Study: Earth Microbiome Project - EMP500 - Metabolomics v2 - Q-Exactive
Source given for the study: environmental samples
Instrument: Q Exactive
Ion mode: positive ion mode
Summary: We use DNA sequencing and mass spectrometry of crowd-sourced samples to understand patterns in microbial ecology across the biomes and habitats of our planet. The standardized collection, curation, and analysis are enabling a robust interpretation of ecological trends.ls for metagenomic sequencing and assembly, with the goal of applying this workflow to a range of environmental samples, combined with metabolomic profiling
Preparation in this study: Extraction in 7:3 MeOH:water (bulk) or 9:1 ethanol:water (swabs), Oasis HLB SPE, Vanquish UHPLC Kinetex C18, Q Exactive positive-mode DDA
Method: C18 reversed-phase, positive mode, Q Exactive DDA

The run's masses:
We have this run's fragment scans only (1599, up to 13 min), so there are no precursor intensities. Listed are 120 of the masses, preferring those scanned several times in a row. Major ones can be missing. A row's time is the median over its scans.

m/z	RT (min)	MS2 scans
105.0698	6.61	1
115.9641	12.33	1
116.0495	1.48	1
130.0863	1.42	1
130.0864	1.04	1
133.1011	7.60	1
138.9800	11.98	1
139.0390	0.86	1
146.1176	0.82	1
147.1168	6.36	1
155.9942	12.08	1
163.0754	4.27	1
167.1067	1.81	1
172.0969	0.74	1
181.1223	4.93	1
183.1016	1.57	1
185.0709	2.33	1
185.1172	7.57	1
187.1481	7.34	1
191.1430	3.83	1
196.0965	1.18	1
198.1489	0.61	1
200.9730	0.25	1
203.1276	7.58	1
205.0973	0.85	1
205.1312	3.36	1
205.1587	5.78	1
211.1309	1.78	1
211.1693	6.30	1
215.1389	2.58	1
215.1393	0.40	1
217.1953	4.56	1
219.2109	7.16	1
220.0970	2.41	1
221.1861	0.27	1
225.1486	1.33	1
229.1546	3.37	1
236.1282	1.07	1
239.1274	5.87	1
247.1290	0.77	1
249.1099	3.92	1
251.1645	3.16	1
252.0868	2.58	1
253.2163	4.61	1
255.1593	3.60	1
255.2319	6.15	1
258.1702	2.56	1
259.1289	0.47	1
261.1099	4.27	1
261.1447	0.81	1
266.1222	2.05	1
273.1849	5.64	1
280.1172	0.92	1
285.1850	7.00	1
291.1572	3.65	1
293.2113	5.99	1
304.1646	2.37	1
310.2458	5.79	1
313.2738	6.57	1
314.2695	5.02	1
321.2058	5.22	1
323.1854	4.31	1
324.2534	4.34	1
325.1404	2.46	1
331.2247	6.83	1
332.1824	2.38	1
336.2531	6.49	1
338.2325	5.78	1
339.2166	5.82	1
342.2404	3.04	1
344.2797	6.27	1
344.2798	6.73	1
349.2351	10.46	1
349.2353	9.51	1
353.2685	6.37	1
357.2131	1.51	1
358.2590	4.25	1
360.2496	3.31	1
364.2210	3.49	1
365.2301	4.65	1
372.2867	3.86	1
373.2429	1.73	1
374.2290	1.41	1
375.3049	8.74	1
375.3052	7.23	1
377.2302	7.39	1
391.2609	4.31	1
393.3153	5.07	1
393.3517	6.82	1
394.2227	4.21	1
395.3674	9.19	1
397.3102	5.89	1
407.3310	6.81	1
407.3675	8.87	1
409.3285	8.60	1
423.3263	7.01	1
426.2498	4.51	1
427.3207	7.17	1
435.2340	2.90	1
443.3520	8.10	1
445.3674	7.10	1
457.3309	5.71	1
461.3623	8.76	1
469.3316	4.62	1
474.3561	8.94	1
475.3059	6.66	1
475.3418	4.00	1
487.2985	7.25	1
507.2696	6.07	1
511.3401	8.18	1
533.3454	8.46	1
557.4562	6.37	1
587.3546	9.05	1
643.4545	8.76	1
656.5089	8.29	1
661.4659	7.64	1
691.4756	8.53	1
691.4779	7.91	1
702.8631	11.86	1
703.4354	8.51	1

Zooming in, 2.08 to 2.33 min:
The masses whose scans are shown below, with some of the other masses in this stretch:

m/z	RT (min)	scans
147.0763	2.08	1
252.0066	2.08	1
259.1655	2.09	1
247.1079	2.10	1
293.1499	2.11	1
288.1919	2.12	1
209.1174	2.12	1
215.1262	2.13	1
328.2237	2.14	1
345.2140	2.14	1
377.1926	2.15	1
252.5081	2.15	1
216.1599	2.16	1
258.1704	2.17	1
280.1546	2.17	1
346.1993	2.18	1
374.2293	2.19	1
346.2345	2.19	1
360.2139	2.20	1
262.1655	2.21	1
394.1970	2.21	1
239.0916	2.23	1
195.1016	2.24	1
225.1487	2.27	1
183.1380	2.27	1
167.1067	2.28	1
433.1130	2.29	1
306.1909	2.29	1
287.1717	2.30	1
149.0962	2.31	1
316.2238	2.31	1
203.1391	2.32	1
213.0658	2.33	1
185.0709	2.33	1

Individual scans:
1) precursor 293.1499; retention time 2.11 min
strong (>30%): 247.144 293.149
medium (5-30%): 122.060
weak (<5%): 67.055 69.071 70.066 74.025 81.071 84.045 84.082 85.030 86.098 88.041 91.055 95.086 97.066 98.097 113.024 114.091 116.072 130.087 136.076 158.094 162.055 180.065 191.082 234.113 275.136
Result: Likely formula C15H20N2O4 ([M+H]+, ion C15H21N2O4+). Confidence 0.90. Likely class: Carboxylic acids and derivatives.
Fragment ions:
  m/z 95.086 C7H11+
  m/z 122.060 C7H8NO+
  m/z 136.076 C8H10NO+
  m/z 162.055 C9H8NO2+
  m/z 234.113 C13H16NO3+ loss of C2H5NO
  m/z 247.144 C14H19N2O2+ loss of CH2O2
  m/z 293.149 C15H21N2O4+ precursor

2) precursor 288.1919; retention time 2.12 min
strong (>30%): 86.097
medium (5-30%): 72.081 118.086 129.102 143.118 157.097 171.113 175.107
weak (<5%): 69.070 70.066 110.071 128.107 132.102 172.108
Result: Tentatively Ile-Gly-Val, CCC(C)C(N)C(=O)NCC(=O)NC(C(=O)O)C(C)C or a related isomer (C13H25N3O4, [M+H]+). Confidence 0.57. Likely class: Polypeptides.
Fragment ions:
  m/z 69.070 C5H9+
  m/z 72.081 C4H10N+
  m/z 86.097 C5H12N+
  m/z 118.086 C5H12NO2+
  m/z 129.102 C6H13N2O+
  m/z 143.118 C7H15N2O+
  m/z 157.097 C7H13N2O2+
  m/z 171.113 C8H15N2O2+
  m/z 175.107 C7H15N2O3+

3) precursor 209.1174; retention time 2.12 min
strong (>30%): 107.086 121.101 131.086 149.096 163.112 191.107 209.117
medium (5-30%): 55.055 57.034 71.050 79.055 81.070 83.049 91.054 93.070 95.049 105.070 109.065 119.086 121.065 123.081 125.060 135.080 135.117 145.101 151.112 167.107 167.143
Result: Tentatively 12-hydroxyjasmonic acid, O=C(O)CC1CCC(=O)C1CC=CCCO or a related isomer (C12H18O4, [M+H-H2O]+). Confidence 0.62.
Fragment ions:
  m/z 55.055 C4H7+
  m/z 57.034 C3H5O+
  m/z 71.050 C4H7O+
  m/z 79.055 C6H7+
  m/z 81.070 C6H9+
  m/z 83.049 C5H7O+
  m/z 91.054 C7H7+
  m/z 93.070 C7H9+
  m/z 95.049 C6H7O+
  m/z 105.070 C8H9+
  m/z 107.086 C8H11+
  m/z 109.065 C7H9O+
  m/z 119.086 C9H11+ loss of C3H6O3
  m/z 121.065 C8H9O+ loss of C4H8O2
  m/z 123.081 C8H11O+ loss of C4H6O2
  m/z 125.060 C7H9O2+ loss of C5H8O
  m/z 135.080 C9H11O+ loss of C3H6O2
  m/z 149.096 C10H13O+ loss of C2H4O2
  m/z 151.112 C10H15O+ loss of C2H2O2
  m/z 163.112 C11H15O+ loss of CH2O2
  m/z 167.107 C10H15O2+ loss of C2H2O
  m/z 191.107 C12H15O2+ loss of H2O
  m/z 209.117 C12H17O3+ precursor
Possible structures for C12H18O4 [M+H-H2O]+ (probability):
  0.17 12-hydroxyjasmonic acid, O=C(O)CC1CCC(=O)C1CC=CCCO
  0.06 4'-hydroxyjasmonic acid, CC(O)C=CCC1C(=O)CCC1CC(=O)O
  0.77 other

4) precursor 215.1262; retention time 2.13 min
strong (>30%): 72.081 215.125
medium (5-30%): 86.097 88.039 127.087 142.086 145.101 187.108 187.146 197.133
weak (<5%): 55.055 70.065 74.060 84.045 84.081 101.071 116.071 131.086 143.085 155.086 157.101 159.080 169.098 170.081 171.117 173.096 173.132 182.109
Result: Low-mass fragments fit 170.081 C8H12NO3+, 142.086 C7H12NO2+, 86.097 C5H12N+, 84.081 C5H10N+, 72.081 C4H10N+, 70.065 C4H8N+. Commonly read as 86.097 (leucine or isoleucine immonium), though other structures fit. No confident formula. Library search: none.

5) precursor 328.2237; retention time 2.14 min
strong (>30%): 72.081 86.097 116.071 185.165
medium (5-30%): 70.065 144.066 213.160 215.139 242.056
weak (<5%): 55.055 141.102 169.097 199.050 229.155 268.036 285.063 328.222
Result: Likely formula C16H29N3O4 ([M+H]+, ion C16H30N3O4+). Confidence 0.99. Likely class: Carboxylic acids and derivatives.
Fragment ions:
  m/z 70.065 C4H8N+
  m/z 72.081 C4H10N+
  m/z 86.097 C5H12N+
  m/z 116.071 C5H10NO2+
  m/z 144.066 C6H10NO3+
  m/z 185.165 C10H21N2O+
  m/z 213.160 C11H21N2O2+
  m/z 215.139 C10H19N2O3+
  m/z 328.222 C16H30N3O4+ precursor
Possible structures for C16H29N3O4 [M+H]+ (probability):
  0.10 Ile-Val-Pro, CCC(C)C(N)C(=O)NC(C(=O)N1CCCC1C(=O)O)C(C)C
  0.08 Val-Ile-Pro, CCC(C)C(NC(=O)C(N)C(C)C)C(=O)N1CCCC1C(=O)O
  0.06 Leu-Val-Pro, CC(C)CC(N)C(=O)NC(C(=O)N1CCCC1C(=O)O)C(C)C
  0.04 Val-Leu-Pro, CC(C)CC(NC(=O)C(N)C(C)C)C(=O)N1CCCC1C(=O)O
  0.72 other

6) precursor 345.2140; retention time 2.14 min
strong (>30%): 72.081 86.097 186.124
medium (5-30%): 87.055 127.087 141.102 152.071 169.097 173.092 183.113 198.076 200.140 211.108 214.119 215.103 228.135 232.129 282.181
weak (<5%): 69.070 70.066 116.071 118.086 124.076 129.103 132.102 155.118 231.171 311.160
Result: Tentatively Ile-Asn-Val, CCC(C)C(N)C(=O)NC(CC(N)=O)C(=O)NC(C(=O)O)C(C)C or a related isomer (C15H28N4O5, [M+H]+). Confidence 0.52. Likely class: Polypeptides.
Fragment ions:
  m/z 72.081 C4H10N+
  m/z 86.097 C5H12N+
  m/z 87.055 C3H7N2O+
  m/z 127.087 C6H11N2O+
  m/z 132.102 C6H14NO2+
  m/z 141.102 C7H13N2O+
  m/z 152.071 C8H10NO2+
  m/z 169.097 C8H13N2O2+
  m/z 173.092 C7H13N2O3+
  m/z 183.113 C9H15N2O2+
  m/z 186.124 C8H16N3O2+
  m/z 198.076 C9H12NO4+
  m/z 200.140 C9H18N3O2+
  m/z 211.108 C10H15N2O3+
  m/z 214.119 C9H16N3O3+
  m/z 215.103 C9H15N2O4+
  m/z 228.135 C10H18N3O3+
  m/z 232.129 C9H18N3O4+
  m/z 282.181 C14H24N3O3+ loss of CH5NO2
Possible structures for C15H28N4O5 [M+H]+ (probability):
  0.38 Ile-Asn-Val, CCC(C)C(N)C(=O)NC(CC(N)=O)C(=O)NC(C(=O)O)C(C)C
  0.07 Leu-Asn-Val, CC(C)CC(N)C(=O)NC(CC(N)=O)C(=O)NC(C(=O)O)C(C)C
  0.55 other

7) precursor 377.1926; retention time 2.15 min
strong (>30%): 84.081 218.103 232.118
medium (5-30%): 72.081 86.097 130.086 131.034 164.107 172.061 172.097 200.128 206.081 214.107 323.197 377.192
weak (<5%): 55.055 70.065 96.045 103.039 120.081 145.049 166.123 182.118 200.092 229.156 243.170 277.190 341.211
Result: Tentative formulas, best first: C16H29N2O8+ 0.69; C17H33N2O3S2+ 0.18. The first would be C16H28N2O8 as [M+H]+. Under C16H29N2O8+: fragment formulas: 232.118 C10H18NO5+, 229.156 C11H21N2O3+, 218.103 C9H16NO5+, 214.107 C10H16NO4+, 206.081 C11H12NO3+, 200.128 C10H18NO3+, 172.097 C8H14NO3+, 172.061 C7H10NO4+, 164.107 C10H14NO+, 131.034 C5H7O4+, 130.086 C6H12NO2+, 86.097 C5H12N+, 84.081 C5H10N+, 72.081 C4H10N+, 70.065 C4H8N+. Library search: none.

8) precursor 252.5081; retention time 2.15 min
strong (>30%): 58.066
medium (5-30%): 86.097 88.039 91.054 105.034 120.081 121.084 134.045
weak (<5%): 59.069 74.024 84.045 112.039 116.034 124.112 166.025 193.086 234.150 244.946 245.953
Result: No confident formula. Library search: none.

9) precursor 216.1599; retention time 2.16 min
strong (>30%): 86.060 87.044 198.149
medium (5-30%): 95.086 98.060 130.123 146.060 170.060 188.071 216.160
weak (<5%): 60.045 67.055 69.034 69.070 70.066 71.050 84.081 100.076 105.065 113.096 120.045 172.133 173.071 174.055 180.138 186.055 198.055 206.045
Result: Likely formula C11H21NO3 ([M+H]+, ion C11H22NO3+). Confidence 0.90. Likely class: Carboxylic acids and derivatives.
Fragment ions:
  m/z 86.060 C4H8NO+
  m/z 87.044 C4H7O2+
  m/z 95.086 C7H11+
  m/z 98.060 C5H8NO+
  m/z 130.123 C7H16NO+ loss of C4H6O2
  m/z 198.149 C11H20NO2+ loss of H2O
  m/z 216.160 C11H22NO3+ precursor

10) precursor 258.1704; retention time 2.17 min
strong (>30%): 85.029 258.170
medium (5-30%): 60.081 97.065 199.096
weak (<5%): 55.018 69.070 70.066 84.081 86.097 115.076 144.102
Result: Level 3: CAR 6:1 | C13H23NO4 | [M+H]+.
Fragment ions:
  m/z 60.081 C3H10N+
  m/z 85.029 C4H5O2+
  m/z 97.065 C6H9O+
  m/z 199.096 C10H15O4+ loss of C3H9N
  m/z 258.170 C13H24NO4+ precursor

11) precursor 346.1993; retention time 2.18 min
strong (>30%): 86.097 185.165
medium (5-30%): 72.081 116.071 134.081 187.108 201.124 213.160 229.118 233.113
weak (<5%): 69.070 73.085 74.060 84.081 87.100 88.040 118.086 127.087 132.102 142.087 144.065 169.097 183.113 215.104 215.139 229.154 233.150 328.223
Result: Low-mass fragments fit 134.081 C5H12NO3+, 116.071 C5H10NO2+, 86.097 C5H12N+, 72.081 C4H10N+. Commonly read as 86.097 (leucine or isoleucine immonium), though other structures fit. No confident formula. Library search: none.

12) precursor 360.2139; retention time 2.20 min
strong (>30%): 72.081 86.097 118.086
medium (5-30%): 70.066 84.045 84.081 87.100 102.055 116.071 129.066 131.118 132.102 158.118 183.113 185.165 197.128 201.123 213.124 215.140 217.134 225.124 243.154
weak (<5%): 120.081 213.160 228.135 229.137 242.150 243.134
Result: Tentatively Glu-Ile-Val, CCC(C)C(NC(=O)C(N)CCC(=O)O)C(=O)NC(C(=O)O)C(C)C or a related isomer (C16H29N3O6, [M+H]+). Confidence 0.51.
Fragment ions:
  m/z 70.066 C4H8N+
  m/z 72.081 C4H10N+
  m/z 84.045 C4H6NO+
  m/z 84.081 C5H10N+
  m/z 86.097 C5H12N+
  m/z 102.055 C4H8NO2+
  m/z 116.071 C5H10NO2+
  m/z 118.086 C5H12NO2+
  m/z 120.081 C8H10N+
  m/z 129.066 C5H9N2O2+
  m/z 131.118 C6H15N2O+
  m/z 132.102 C6H14NO2+
  m/z 158.118 C8H16NO2+
  m/z 183.113 C9H15N2O2+
  m/z 185.165 C10H21N2O+
  m/z 197.128 C10H17N2O2+
  m/z 201.123 C9H17N2O3+
  m/z 213.124 C10H17N2O3+
  m/z 213.160 C11H21N2O2+
  m/z 215.140 C10H19N2O3+
  m/z 217.134 C13H17N2O+
  m/z 225.124 C11H17N2O3+
  m/z 228.135 C10H18N3O3+
  m/z 243.134 C11H19N2O4+
Possible structures for C16H29N3O6 [M+H]+ (probability):
  0.34 Glu-Ile-Val, CCC(C)C(NC(=O)C(N)CCC(=O)O)C(=O)NC(C(=O)O)C(C)C
  0.09 Glu-Leu-Val, CC(C)CC(NC(=O)C(N)CCC(=O)O)C(=O)NC(C(=O)O)C(C)C
  0.57 other

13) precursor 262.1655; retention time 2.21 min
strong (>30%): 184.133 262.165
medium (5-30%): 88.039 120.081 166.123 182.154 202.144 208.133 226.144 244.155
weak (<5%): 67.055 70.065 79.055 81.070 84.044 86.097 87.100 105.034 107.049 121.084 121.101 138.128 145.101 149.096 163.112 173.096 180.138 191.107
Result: Ion formula C12H24NO5+; adduct and structure open. Confidence 1.00.
Fragment ions:
  m/z 70.065 C4H8N+
  m/z 88.039 C3H6NO2+
  m/z 120.081 C8H10N+
  m/z 166.123 C10H16NO+
  m/z 182.154 C11H20NO+ loss of CH4O4
  m/z 184.133 C10H18NO2+ loss of C2H6O3
  m/z 191.107 C12H15O2+
  m/z 202.144 C10H20NO3+ loss of C2H4O2
  m/z 208.133 C12H18NO2+ loss of 3 H2O
  m/z 226.144 C12H20NO3+ loss of 2 H2O
  m/z 244.155 C12H22NO4+ loss of H2O
  m/z 262.165 C12H24NO5+ precursor

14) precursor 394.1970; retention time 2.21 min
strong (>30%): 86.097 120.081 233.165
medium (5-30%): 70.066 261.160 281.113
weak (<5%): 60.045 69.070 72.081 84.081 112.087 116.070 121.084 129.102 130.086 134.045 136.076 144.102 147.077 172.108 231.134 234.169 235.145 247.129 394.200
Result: Tentatively Ile-Phe-Asp, CCC(C)C(N)C(=O)NC(Cc1ccccc1)C(=O)NC(CC(=O)O)C(=O)O or a related isomer (C19H27N3O6, [M+H]+). Confidence 0.52. Likely class: Carboxylic acids and derivatives.
Fragment ions:
  m/z 70.066 C4H8N+
  m/z 86.097 C5H12N+
  m/z 120.081 C8H10N+
  m/z 233.165 C14H21N2O+
  m/z 261.160 C15H21N2O2+
  m/z 281.113 C13H17N2O5+
  m/z 394.200 C19H28N3O6+ precursor

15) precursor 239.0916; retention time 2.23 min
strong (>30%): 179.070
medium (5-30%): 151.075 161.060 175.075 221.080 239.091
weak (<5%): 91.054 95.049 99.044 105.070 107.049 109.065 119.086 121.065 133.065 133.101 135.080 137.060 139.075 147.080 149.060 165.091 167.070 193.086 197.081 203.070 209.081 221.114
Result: Likely formula C12H14O5 ([M+H]+, ion C12H15O5+). Confidence 0.74.
Fragment ions:
  m/z 151.075 C9H11O2+ loss of C3H4O3
  m/z 161.060 C10H9O2+ loss of C2H6O3
  m/z 175.075 C11H11O2+ loss of CH2O2 + H2O
  m/z 179.070 C10H11O3+ loss of C2H4O2
  m/z 239.091 C12H15O5+ precursor

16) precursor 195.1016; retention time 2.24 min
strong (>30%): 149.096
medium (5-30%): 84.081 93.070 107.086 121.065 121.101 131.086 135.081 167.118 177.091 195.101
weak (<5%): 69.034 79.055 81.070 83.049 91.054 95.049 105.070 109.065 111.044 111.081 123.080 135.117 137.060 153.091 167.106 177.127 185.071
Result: Precursor loses H2O to 177.091, CH2O2 to 149.096, C2H4O2 to 135.081. Low-mass fragments fit 149.096 C10H13O+, 135.081 C9H11O+, 121.065 C8H9O+, 107.086 C8H11+, 93.070 C7H9+, 84.081 C5H10N+. Commonly read as 84.081 (lysine or pipecolate immonium), though other structures fit. No confident formula. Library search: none.

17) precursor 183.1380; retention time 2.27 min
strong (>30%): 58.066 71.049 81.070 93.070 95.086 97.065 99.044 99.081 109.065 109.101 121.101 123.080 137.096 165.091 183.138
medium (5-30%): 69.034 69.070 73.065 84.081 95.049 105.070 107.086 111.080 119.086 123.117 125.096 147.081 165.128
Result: Precursor loses H2O to 165.128, C2H6O to 137.096, C2H4O2 to 123.117. Low-mass fragments fit 165.128 C11H17O+, 137.096 C9H13O+, 125.096 C8H13O+, 123.117 C9H15+, 123.080 C8H11O+, 111.080 C7H11O+, 109.101 C8H13+, 109.065 C7H9O+, 107.086 C8H11+, 99.081 C6H11O+, 99.044 C5H7O2+, 97.065 C6H9O+, 95.086 C7H11+, 95.049 C6H7O+, 93.070 C7H9+, 81.070 C6H9+, 73.065 C4H9O+, 71.049 C4H7O+, 69.070 C5H9+, 69.034 C4H5O+. No confident formula. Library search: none.

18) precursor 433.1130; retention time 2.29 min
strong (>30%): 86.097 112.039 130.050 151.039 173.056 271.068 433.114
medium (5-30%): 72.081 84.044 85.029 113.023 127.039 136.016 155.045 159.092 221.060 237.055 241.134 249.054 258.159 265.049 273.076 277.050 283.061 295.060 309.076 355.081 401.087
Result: Precursor loses CH4O to 401.087. Low-mass fragments fit 173.056 C6H9N2O4+, 155.045 C6H7N2O3+, 130.050 C5H8NO3+, 127.039 C6H7O3+, 113.023 C5H5O3+, 112.039 C5H6NO2+, 86.097 C5H12N+, 85.029 C4H5O2+, 84.044 C4H6NO+, 72.081 C4H10N+. Commonly read as 86.097 (leucine or isoleucine immonium), 84.044 (glutamate or glutamine fragment), though other structures fit. No confident formula. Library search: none.

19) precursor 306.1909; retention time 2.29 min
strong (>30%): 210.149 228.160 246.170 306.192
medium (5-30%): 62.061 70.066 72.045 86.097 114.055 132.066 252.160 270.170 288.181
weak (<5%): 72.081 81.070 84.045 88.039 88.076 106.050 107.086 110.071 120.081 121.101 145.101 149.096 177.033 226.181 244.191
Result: Likely formula C14H27NO6 ([M+H]+, ion C14H28NO6+). Confidence 0.97.
Fragment ions:
  m/z 62.061 C2H8NO+
  m/z 70.066 C4H8N+
  m/z 72.045 C3H6NO+
  m/z 72.081 C4H10N+
  m/z 84.045 C4H6NO+
  m/z 86.097 C5H12N+
  m/z 114.055 C5H8NO2+
  m/z 132.066 C5H10NO3+
  m/z 210.149 C12H20NO2+
  m/z 226.181 C13H24NO2+ loss of CH4O4
  m/z 228.160 C12H22NO3+ loss of C2H6O3
  m/z 244.191 C13H26NO3+ loss of CH2O3
  m/z 246.170 C12H24NO4+ loss of C2H4O2
  m/z 252.160 C14H22NO3+ loss of 3 H2O
  m/z 270.170 C14H24NO4+ loss of 2 H2O
  m/z 288.181 C14H26NO5+ loss of H2O
  m/z 306.192 C14H28NO6+ precursor

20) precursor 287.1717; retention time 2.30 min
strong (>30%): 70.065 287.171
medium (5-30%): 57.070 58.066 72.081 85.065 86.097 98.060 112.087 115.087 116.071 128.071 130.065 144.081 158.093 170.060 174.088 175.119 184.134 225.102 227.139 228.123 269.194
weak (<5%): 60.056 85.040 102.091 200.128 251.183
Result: Likely formula C12H22N4O4 ([M+H]+, ion C12H23N4O4+). Confidence 0.93. Likely class: Carboxylic acids and derivatives.
Fragment ions:
  m/z 57.070 C4H9+
  m/z 58.066 C3H8N+
  m/z 70.065 C4H8N+
  m/z 72.081 C4H10N+
  m/z 85.040 C3H5N2O+
  m/z 85.065 C5H9O+
  m/z 86.097 C5H12N+
  m/z 98.060 C5H8NO+
  m/z 102.091 C5H12NO+
  m/z 112.087 C5H10N3+
  m/z 115.087 C5H11N2O+
  m/z 116.071 C5H10NO2+
  m/z 128.071 C6H10NO2+
  m/z 130.065 C9H8N+
  m/z 144.081 C10H10N+
  m/z 158.093 C6H12N3O2+
  m/z 174.088 C6H12N3O3+
  m/z 175.119 C6H15N4O2+
  m/z 184.134 C10H18NO2+
  m/z 200.128 C10H18NO3+ loss of C2H5N3O
  m/z 227.139 C11H19N2O3+ loss of CH4N2O
  m/z 228.123 C11H18NO4+ loss of CH5N3
  m/z 287.171 C12H23N4O4+ precursor

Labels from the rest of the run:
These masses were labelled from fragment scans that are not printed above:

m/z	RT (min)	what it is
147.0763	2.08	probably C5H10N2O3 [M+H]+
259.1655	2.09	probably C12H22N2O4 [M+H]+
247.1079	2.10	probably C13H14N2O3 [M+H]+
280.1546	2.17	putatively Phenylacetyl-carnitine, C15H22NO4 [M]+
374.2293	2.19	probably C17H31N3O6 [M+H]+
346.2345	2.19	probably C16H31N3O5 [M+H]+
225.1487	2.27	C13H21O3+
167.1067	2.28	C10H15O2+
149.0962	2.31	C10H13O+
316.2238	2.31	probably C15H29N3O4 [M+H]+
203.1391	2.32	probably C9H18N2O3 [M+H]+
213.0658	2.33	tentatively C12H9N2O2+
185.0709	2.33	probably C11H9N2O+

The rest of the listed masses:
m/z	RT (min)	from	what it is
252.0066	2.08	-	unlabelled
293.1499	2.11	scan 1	probably C15H20N2O4 [M+H]+
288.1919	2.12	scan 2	tentatively Ile-Gly-Val or an isomer, C13H25N3O4 [M+H]+
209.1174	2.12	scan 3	tentatively 12-hydroxyjasmonic acid or an isomer, C12H18O4 [M+H-H2O]+
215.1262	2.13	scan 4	unlabelled
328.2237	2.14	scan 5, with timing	probably [M+H-H2O]+ of the molecule that gives 346.2345 (C16H31N3O5)
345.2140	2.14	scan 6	tentatively Ile-Asn-Val or an isomer, C15H28N4O5 [M+H]+
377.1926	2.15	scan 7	unlabelled
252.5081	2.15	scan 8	unlabelled
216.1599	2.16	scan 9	probably C11H21NO3 [M+H]+
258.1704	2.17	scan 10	CAR 6:1, C13H23NO4 [M+H]+
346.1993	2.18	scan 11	unlabelled
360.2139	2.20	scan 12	tentatively Glu-Ile-Val or an isomer, C16H29N3O6 [M+H]+
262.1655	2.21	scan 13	C12H24NO5+
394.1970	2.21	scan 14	tentatively Ile-Phe-Asp or an isomer, C19H27N3O6 [M+H]+
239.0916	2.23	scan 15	probably C12H14O5 [M+H]+
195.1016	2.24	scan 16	unlabelled
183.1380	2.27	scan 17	unlabelled
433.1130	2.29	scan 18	unlabelled
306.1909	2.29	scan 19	probably C14H27NO6 [M+H]+
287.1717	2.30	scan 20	probably C12H22N4O4 [M+H]+

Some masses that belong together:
- At 2.19 min, 2 masses probably come from one molecule, C16H31N3O5: 346.2345 [M+H]+ and 328.2237 [M+H-H2O]+.